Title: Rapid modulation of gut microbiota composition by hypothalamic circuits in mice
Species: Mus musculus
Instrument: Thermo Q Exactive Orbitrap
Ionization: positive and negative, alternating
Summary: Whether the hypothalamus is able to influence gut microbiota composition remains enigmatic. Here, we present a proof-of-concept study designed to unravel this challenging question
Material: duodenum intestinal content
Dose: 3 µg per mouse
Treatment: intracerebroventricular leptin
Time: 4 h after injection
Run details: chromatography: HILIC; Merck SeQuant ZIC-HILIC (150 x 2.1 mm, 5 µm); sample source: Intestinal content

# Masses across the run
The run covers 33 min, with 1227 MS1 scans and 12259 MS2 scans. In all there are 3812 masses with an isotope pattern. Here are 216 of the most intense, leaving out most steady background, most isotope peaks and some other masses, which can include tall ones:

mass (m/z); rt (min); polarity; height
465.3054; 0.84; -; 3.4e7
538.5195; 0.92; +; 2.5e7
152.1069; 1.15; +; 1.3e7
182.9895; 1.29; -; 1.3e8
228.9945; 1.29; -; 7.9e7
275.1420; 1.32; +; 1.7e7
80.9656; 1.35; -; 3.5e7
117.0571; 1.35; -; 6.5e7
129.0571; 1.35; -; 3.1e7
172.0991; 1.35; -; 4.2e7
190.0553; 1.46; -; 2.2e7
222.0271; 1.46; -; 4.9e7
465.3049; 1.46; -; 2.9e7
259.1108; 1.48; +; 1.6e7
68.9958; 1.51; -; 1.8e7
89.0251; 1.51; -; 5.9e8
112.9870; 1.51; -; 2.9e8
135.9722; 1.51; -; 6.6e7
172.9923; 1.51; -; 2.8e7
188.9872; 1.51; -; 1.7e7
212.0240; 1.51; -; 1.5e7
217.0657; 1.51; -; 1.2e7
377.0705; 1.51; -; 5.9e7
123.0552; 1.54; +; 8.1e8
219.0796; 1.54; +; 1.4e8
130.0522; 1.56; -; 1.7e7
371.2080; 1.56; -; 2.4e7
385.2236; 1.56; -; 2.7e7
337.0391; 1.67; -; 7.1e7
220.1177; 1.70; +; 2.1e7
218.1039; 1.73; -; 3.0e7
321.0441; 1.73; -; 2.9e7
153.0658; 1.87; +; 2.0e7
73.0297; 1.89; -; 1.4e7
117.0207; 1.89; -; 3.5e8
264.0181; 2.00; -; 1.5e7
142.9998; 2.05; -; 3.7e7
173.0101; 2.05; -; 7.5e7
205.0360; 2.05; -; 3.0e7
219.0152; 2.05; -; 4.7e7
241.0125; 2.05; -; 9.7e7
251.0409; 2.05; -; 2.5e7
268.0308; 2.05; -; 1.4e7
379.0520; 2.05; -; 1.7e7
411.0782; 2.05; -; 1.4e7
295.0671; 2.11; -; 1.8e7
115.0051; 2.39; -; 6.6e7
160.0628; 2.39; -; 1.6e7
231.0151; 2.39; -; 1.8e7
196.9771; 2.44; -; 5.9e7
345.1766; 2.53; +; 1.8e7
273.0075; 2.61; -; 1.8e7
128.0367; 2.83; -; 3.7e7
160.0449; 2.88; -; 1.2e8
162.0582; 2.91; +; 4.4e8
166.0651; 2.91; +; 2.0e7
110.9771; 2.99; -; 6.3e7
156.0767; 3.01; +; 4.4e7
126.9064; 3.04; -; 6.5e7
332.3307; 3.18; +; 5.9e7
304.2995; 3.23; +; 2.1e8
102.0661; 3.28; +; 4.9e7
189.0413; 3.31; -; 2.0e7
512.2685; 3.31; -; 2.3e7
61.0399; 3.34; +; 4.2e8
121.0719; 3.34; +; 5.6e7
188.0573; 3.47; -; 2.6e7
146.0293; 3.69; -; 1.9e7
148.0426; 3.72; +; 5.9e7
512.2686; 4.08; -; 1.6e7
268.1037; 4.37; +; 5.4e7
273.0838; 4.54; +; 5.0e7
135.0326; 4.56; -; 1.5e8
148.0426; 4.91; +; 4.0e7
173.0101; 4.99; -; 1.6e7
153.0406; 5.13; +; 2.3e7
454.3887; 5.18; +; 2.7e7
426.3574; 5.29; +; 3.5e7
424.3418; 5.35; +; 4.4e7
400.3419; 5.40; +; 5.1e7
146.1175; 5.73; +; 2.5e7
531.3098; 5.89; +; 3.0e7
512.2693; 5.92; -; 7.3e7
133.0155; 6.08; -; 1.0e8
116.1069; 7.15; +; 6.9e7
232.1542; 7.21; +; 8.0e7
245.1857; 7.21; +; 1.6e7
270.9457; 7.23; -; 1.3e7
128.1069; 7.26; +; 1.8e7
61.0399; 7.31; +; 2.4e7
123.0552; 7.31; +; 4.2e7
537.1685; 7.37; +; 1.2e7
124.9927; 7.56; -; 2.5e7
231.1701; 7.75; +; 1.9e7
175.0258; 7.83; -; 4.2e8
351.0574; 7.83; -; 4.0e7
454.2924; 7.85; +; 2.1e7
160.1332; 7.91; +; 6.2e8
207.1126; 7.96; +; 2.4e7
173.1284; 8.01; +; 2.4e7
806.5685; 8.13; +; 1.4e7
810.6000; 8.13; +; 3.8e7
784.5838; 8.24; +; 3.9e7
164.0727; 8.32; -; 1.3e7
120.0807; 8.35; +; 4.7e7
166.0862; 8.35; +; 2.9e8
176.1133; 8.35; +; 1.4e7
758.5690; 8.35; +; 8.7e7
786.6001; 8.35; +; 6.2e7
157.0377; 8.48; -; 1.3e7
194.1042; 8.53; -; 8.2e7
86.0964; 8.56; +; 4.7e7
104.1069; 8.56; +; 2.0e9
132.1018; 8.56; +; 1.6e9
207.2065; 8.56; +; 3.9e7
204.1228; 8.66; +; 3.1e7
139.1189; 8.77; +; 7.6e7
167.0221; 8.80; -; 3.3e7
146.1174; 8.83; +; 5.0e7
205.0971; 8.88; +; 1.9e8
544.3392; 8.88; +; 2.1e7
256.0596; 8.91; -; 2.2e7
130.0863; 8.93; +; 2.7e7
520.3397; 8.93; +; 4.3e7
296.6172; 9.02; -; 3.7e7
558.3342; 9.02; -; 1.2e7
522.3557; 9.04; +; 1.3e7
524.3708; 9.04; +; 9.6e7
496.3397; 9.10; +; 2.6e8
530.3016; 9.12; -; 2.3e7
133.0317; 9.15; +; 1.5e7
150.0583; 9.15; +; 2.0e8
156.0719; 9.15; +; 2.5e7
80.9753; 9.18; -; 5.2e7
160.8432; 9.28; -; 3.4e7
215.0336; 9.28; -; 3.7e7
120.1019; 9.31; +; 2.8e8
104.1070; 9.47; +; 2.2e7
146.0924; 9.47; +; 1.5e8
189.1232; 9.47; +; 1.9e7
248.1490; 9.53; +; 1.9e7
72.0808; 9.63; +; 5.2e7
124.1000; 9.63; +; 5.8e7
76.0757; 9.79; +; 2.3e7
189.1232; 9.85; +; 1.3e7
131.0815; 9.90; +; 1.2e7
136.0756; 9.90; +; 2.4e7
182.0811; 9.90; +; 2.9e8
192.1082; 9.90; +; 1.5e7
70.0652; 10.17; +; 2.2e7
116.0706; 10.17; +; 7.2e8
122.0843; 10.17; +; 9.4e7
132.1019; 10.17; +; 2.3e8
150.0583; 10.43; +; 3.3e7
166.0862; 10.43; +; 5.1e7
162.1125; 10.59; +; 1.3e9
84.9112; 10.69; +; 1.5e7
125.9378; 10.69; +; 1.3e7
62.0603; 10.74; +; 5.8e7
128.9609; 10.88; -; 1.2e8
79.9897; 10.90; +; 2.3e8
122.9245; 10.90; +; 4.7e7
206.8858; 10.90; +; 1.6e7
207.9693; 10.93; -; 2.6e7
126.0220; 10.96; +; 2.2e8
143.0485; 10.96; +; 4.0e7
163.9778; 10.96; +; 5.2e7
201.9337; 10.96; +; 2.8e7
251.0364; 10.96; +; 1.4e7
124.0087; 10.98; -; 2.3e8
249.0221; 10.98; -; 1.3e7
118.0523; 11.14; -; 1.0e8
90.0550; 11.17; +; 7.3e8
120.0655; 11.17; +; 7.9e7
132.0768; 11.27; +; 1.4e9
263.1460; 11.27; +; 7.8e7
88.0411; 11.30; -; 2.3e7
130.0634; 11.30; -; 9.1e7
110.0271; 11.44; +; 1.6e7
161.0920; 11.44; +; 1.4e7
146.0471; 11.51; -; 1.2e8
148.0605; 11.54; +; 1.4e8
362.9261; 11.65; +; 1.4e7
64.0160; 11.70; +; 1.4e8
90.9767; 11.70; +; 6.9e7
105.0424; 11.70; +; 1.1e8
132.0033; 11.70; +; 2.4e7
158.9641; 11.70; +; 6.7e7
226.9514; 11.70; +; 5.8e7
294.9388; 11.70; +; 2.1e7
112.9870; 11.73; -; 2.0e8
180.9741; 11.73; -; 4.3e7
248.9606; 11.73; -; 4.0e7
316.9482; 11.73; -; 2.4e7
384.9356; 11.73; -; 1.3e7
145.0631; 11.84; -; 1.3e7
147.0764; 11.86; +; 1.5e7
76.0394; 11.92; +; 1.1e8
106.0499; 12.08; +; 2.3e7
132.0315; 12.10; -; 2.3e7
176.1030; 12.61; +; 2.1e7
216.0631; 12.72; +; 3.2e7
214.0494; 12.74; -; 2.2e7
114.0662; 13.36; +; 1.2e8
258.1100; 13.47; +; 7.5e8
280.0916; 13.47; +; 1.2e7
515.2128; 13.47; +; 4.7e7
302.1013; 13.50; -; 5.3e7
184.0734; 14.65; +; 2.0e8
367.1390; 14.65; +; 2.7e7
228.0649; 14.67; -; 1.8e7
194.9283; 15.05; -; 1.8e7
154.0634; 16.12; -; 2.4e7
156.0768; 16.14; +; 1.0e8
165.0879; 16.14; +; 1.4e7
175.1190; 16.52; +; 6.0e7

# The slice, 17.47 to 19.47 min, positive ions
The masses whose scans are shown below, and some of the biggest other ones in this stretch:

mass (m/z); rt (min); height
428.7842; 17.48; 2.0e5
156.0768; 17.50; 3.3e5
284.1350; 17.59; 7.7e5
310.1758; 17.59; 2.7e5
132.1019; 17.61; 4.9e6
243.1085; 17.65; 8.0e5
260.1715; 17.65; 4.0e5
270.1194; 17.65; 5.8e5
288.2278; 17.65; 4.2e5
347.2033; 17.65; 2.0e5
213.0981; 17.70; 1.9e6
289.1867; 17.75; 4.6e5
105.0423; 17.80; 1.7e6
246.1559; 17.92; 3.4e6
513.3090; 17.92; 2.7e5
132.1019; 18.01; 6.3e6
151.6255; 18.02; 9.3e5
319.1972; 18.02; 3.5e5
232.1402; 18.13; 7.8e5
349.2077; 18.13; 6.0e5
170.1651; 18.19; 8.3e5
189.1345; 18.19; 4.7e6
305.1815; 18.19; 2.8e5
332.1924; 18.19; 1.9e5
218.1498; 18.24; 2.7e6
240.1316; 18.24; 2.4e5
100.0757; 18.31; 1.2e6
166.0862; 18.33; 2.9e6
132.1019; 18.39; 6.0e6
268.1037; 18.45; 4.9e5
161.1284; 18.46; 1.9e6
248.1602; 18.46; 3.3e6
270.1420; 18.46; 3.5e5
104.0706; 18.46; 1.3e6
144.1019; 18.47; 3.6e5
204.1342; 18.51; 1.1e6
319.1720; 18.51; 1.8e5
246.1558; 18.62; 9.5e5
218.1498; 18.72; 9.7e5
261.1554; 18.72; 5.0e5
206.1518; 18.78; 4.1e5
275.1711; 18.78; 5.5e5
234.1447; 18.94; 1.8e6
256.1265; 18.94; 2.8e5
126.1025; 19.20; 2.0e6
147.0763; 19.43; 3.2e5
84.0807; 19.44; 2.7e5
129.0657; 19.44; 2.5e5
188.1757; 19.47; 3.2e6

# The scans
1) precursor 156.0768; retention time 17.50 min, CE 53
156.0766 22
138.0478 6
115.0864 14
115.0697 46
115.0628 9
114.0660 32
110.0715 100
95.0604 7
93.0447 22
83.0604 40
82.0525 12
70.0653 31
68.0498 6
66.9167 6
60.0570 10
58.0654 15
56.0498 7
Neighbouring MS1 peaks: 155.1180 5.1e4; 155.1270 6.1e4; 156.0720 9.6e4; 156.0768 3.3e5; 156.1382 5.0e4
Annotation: Ion formula C6H10N3O2+; adduct and structure open. Likely class: Carboxylic acids and derivatives. Possibly formed in the source.
Peak assignments:
  56.0498 C3H6N+ (loss of C3H4N2O2)
  58.0654 C3H8N+ (loss of C3H2N2O2)
  68.0498 C4H6N+ (loss of C2H4N2O2)
  70.0653 C4H8N+ (loss of C2H2N2O2)
  83.0604 C4H7N2+ (loss of C2H3NO2)
  93.0447 C5H5N2+ (loss of CH5NO2)
  95.0604 C5H7N2+ (loss of CH3NO2)
  110.0715 C5H8N3+ (loss of CH2O2)
  114.0660 C4H8N3O+ (loss of C2H2O)
  156.0766 precursor

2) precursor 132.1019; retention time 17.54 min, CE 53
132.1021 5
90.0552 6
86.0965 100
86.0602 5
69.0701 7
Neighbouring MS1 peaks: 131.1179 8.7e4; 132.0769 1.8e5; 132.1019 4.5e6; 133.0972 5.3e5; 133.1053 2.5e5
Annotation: Tentatively Isoleucine, CCC(C)C(N)C(=O)O or a related isomer (C6H13NO2, [M+H]+). Likely class: Carboxylic acids and derivatives.
Candidates for C6H13NO2 [M+H]+, with the chance of each:
  0.34 Isoleucine, CCC(C)C(N)C(=O)O
  0.09 Leucine, CC(C)CC(N)C(=O)O
  0.03 Norleucine, CCCCC(N)C(=O)O
  0.54 not listed
Peak assignments:
  69.0701 C5H9+ (loss of CH5NO2)
  86.0602 C4H8NO+ (loss of C2H6O)
  86.0965 C5H12N+ (loss of CH2O2)
  90.0552 C3H8NO2+ (loss of C3H6)
  132.1021 precursor

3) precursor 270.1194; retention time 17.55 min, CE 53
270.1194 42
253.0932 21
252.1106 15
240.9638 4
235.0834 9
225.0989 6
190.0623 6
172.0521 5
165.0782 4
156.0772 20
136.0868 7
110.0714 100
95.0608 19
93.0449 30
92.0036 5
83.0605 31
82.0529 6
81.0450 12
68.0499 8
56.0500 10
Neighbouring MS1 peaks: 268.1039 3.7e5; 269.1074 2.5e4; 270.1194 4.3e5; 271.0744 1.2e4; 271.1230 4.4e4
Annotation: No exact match. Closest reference: N-Acetyl-L-carnosine, CC(=O)NCCC(=O)NC(Cc1c[nH]cn1)C(=O)O ([M+H]+ 269.1244), shifted by +0.9952 (+N -CH). Formula C10H15N5O4, [M+H]+. The scaffold is a hypothesis.
Peak assignments:
  56.0500 C3H6N+
  68.0499 C4H6N+
  81.0450 C4H5N2+ (loss of C6H11N3O4)
  83.0605 C4H7N2+ (loss of C6H9N3O4)
  93.0449 C5H5N2+ (loss of C5H11N3O4)
  95.0608 C5H7N2+ (loss of C5H9N3O4)
  110.0714 C5H8N3+ (loss of C5H8N2O4)
  156.0772 C6H10N3O2+ (loss of C4H6N2O2)
  270.1194 precursor

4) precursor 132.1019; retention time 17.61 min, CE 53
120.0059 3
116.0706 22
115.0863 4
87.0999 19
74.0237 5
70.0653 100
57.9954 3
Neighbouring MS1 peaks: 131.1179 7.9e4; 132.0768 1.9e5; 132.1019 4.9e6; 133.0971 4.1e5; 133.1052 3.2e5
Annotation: Tentatively Leucine, CC(C)CC(N)C(=O)O or a related isomer (C6H13NO2, [M+H]+). Likely class: Carboxylic acids and derivatives.
Peak assignments:
  70.0653 C4H8N+ (loss of C2H6O2)
  74.0237 C2H4NO2+ (loss of C4H10)
  116.0706 C5H10NO2+ (loss of CH4)

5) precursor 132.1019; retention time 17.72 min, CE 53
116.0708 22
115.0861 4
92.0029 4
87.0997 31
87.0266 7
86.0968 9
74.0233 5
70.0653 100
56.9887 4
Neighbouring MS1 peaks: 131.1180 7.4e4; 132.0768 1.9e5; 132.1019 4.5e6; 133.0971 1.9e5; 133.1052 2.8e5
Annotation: Tentatively Leucine, CC(C)CC(N)C(=O)O or a related isomer (C6H13NO2, [M+H]+). Likely class: Carboxylic acids and derivatives.
Peak assignments:
  70.0653 C4H8N+ (loss of C2H6O2)
  74.0233 C2H4NO2+ (loss of C4H10)
  86.0968 C5H12N+ (loss of CH2O2)
  116.0708 C5H10NO2+ (loss of CH4)

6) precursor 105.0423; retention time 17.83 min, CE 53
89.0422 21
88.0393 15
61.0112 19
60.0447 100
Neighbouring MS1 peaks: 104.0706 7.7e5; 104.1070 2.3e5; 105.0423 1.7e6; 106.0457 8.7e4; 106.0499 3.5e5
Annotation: Ion formula C4H6N2Na+; adduct and structure open. Another ion of the same compound would help confirm this. Much of the strong signal is not assigned to this ion.

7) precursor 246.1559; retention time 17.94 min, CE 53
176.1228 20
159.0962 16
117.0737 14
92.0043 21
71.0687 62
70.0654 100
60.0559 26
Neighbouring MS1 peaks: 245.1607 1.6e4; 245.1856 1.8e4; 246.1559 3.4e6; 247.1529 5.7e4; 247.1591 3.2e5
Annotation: Ion formula C9H20N5O3+; adduct and structure open. This scan alone may not settle the call. Much of the strong signal is not assigned to this ion.

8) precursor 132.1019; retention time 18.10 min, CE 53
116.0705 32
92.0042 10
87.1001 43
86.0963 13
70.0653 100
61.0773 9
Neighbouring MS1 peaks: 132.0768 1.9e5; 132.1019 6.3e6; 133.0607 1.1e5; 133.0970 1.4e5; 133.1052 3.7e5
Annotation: Tentatively Leucine, CC(C)CC(N)C(=O)O or a related isomer (C6H13NO2, [M+H]+).
Peak assignments:
  70.0653 C4H8N+ (loss of C2H6O2)
  86.0963 C5H12N+ (loss of CH2O2)
  116.0705 C5H10NO2+ (loss of CH4)

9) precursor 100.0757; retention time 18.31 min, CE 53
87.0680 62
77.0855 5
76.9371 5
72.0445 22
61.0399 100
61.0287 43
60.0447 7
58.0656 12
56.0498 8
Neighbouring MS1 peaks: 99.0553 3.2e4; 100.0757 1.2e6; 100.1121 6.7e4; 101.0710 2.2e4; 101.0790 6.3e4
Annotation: Ion formula C5H10NO+; adduct and structure open. Much of the strong signal is not assigned to this ion.

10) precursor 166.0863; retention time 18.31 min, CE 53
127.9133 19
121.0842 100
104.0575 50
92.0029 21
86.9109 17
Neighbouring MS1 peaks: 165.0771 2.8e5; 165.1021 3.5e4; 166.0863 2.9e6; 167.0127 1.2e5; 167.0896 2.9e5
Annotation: Best ion formula, uncertain: C9H12NO2+. Much of the strong signal is not assigned to this ion.

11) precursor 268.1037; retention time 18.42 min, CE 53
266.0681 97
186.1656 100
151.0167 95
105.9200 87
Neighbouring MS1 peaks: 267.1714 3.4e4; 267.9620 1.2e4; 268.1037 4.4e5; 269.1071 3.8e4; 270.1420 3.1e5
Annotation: Ion formula C10H14N5O4+; adduct and structure open. This scan alone may not settle the call. Much of the strong signal is not assigned to this ion.

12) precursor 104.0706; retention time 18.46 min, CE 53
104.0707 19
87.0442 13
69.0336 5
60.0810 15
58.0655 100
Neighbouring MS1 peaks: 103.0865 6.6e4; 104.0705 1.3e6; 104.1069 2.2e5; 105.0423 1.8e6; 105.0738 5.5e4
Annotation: Likely formula C4H9NO2 ([M+H]+, ion C4H10NO2+).
Peak assignments:
  58.0655 C3H8N+ (loss of CH2O2)
  60.0810 C3H10N+ (loss of CO2)
  69.0336 C4H5O+ (loss of H2O + NH3)
  87.0442 C4H7O2+ (loss of NH3)
  104.0707 precursor

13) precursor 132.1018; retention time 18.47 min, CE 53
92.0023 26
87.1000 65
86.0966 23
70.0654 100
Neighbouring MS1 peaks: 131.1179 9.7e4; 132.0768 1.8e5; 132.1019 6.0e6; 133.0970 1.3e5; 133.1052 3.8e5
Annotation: Ion formula C6H14NO2+; adduct and structure open.
Candidates for C6H13NO2 [M+H]+, with the chance of each:
  0.25 tert-leucine, CC(C)(C)C(N)C(=O)O
  0.75 not listed
Peak assignments:
  70.0654 C4H8N+ (loss of C2H6O2)
  86.0966 C5H12N+ (loss of CH2O2)

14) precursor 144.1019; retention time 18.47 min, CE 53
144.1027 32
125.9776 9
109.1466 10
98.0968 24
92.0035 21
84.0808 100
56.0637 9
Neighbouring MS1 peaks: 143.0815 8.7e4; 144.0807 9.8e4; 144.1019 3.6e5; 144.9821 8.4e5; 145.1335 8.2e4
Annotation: Ion formula C7H14NO2+; adduct and structure open.
Peak assignments:
  84.0808 C5H10N+ (loss of C2H4O2)
  98.0968 C6H12N+ (loss of CH2O2)
  144.1027 precursor

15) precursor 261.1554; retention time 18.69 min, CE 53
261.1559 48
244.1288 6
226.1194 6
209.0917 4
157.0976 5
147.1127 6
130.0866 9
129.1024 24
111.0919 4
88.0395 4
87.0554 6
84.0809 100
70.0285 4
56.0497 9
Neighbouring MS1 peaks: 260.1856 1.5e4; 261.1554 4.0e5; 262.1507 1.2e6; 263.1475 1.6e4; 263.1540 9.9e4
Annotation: Tentatively Asparaginyl-Lysine, NCCCCC(NC(=O)C(N)CC(N)=O)C(=O)O or a related isomer (C10H20N4O4, [M+H]+). Likely class: Carboxylic acids and derivatives.
Peak assignments:
  56.0497 C3H6N+
  84.0809 C5H10N+ (loss of C5H11N3O4)
  87.0554 C3H7N2O+ (loss of C7H14N2O3)
  88.0395 C3H6NO2+ (loss of C7H15N3O2)
  111.0919 C6H11N2+ (loss of C4H10N2O4)
  129.1024 C6H13N2O+ (loss of C4H8N2O3)
  130.0866 C6H12NO2+ (loss of C4H9N3O2)
  147.1127 C6H15N2O2+ (loss of C4H6N2O2)
  157.0976 C7H13N2O2+ (loss of C3H8N2O2)
  226.1194 C10H16N3O3+ (loss of H2O + NH3)
  244.1288 C10H18N3O4+ (loss of NH3)
  261.1559 precursor

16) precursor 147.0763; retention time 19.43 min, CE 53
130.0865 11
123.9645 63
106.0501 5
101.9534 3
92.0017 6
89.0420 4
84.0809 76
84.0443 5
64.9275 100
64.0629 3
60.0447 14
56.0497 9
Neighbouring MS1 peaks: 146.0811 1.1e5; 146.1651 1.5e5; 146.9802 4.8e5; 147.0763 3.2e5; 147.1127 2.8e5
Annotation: Ion formula C5H11N2O3+; adduct and structure open. Much of the strong signal is not assigned to this ion. The spectrum may be mixed.

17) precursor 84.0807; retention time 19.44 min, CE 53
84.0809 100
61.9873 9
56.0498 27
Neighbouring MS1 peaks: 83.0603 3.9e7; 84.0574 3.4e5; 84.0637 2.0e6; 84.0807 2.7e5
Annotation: Likely formula C5H9N ([M+H]+, ion C5H10N+). The spectrum may be mixed.
Candidates for C5H9N [M+H]+, with the chance of each:
  0.08 Pentanenitrile, CCCCC#N
  0.06 2-Methylbutyronitrile, CCC(C)C#N
  0.86 not listed
Peak assignments:
  56.0498 C3H6N+ (loss of C2H4)
  84.0809 precursor

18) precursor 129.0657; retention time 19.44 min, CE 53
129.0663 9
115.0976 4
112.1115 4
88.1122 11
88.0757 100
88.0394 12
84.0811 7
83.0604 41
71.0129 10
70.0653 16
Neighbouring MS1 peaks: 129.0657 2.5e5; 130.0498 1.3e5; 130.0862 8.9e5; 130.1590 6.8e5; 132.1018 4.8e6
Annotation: Likely formula C5H8N2O2 ([M+H]+, ion C5H9N2O2+). Much of the strong signal is not assigned to this ion.

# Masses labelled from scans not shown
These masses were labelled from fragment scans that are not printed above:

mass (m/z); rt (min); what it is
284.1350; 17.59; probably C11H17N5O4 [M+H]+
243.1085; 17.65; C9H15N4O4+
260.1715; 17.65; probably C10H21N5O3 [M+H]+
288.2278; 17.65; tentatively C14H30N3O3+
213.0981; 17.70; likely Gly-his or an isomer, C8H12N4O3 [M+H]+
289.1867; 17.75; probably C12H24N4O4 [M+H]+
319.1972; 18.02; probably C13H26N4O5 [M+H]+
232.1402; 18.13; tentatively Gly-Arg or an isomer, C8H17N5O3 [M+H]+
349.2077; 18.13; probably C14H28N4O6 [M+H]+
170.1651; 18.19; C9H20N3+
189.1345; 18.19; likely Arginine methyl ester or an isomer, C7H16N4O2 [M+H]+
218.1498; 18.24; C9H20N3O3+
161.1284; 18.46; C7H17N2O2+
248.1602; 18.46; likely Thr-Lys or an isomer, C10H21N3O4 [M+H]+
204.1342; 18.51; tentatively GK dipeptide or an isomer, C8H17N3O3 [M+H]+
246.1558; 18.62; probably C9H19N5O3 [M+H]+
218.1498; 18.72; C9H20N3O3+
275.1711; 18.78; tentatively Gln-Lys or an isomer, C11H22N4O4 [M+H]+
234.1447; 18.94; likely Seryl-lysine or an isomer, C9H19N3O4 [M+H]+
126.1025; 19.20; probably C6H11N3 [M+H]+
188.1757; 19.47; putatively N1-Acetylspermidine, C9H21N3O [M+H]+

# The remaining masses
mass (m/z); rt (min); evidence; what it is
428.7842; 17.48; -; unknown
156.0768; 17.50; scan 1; C6H10N3O2+
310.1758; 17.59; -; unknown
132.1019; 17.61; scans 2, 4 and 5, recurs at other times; tentatively Isoleucine or an isomer, C6H13NO2 [M+H]+ (perhaps background, or a peak's tail)
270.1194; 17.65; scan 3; probably C10H15N5O4 [M+H]+
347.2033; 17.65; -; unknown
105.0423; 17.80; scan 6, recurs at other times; probably C4H6N2Na+ (the spectrum may be mixed) (perhaps background, or a peak's tail)
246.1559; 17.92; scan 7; probably C9H20N5O3+ (the spectrum may be mixed)
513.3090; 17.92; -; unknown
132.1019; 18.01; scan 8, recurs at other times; tentatively Leucine or an isomer, C6H13NO2 [M+H]+ (perhaps background, or a peak's tail)
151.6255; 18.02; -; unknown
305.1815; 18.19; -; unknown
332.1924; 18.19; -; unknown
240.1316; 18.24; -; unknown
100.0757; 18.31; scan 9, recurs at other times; probably C5H10NO+ (the spectrum may be mixed) (perhaps background, or a peak's tail)
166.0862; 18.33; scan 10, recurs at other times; tentatively C9H12NO2+ (the spectrum may be mixed) (perhaps background, or a peak's tail)
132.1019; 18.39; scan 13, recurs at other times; C6H14NO2+ (perhaps background, or a peak's tail)
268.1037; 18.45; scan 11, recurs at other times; probably C10H14N5O4+ (the spectrum may be mixed) (perhaps background, or a peak's tail)
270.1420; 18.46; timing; probably [M+Na]+ of the molecule that gives 248.1602 (likely Thr-Lys or an isomer)
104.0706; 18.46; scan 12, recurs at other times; probably C4H9NO2 [M+H]+ (perhaps background, or a peak's tail)
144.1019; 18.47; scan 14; C7H14NO2+
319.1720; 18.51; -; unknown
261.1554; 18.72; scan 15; tentatively Asparaginyl-Lysine or an isomer, C10H20N4O4 [M+H]+
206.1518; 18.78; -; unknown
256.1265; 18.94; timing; probably [M+Na]+ of the molecule that gives 234.1447 (likely Seryl-lysine or an isomer)
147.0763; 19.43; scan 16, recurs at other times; probably C5H11N2O3+ (the spectrum may be mixed) (perhaps background, or a peak's tail)
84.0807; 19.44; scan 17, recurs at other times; probably C5H9N [M+H]+ (the spectrum may be mixed) (perhaps background, or a peak's tail)
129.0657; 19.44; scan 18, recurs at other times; probably C5H8N2O2 [M+H]+ (the spectrum may be mixed) (perhaps background, or a peak's tail)

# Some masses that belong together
- At 18.46 min, 2 masses probably come from one molecule, likely Thr-Lys or an isomer (C10H21N3O4): 248.1602 [M+H]+ and 270.1420 [M+Na]+.
- At 18.94 min, 2 masses probably come from one molecule, likely Seryl-lysine or an isomer (C9H19N3O4): 234.1447 [M+H]+ and 256.1265 [M+Na]+.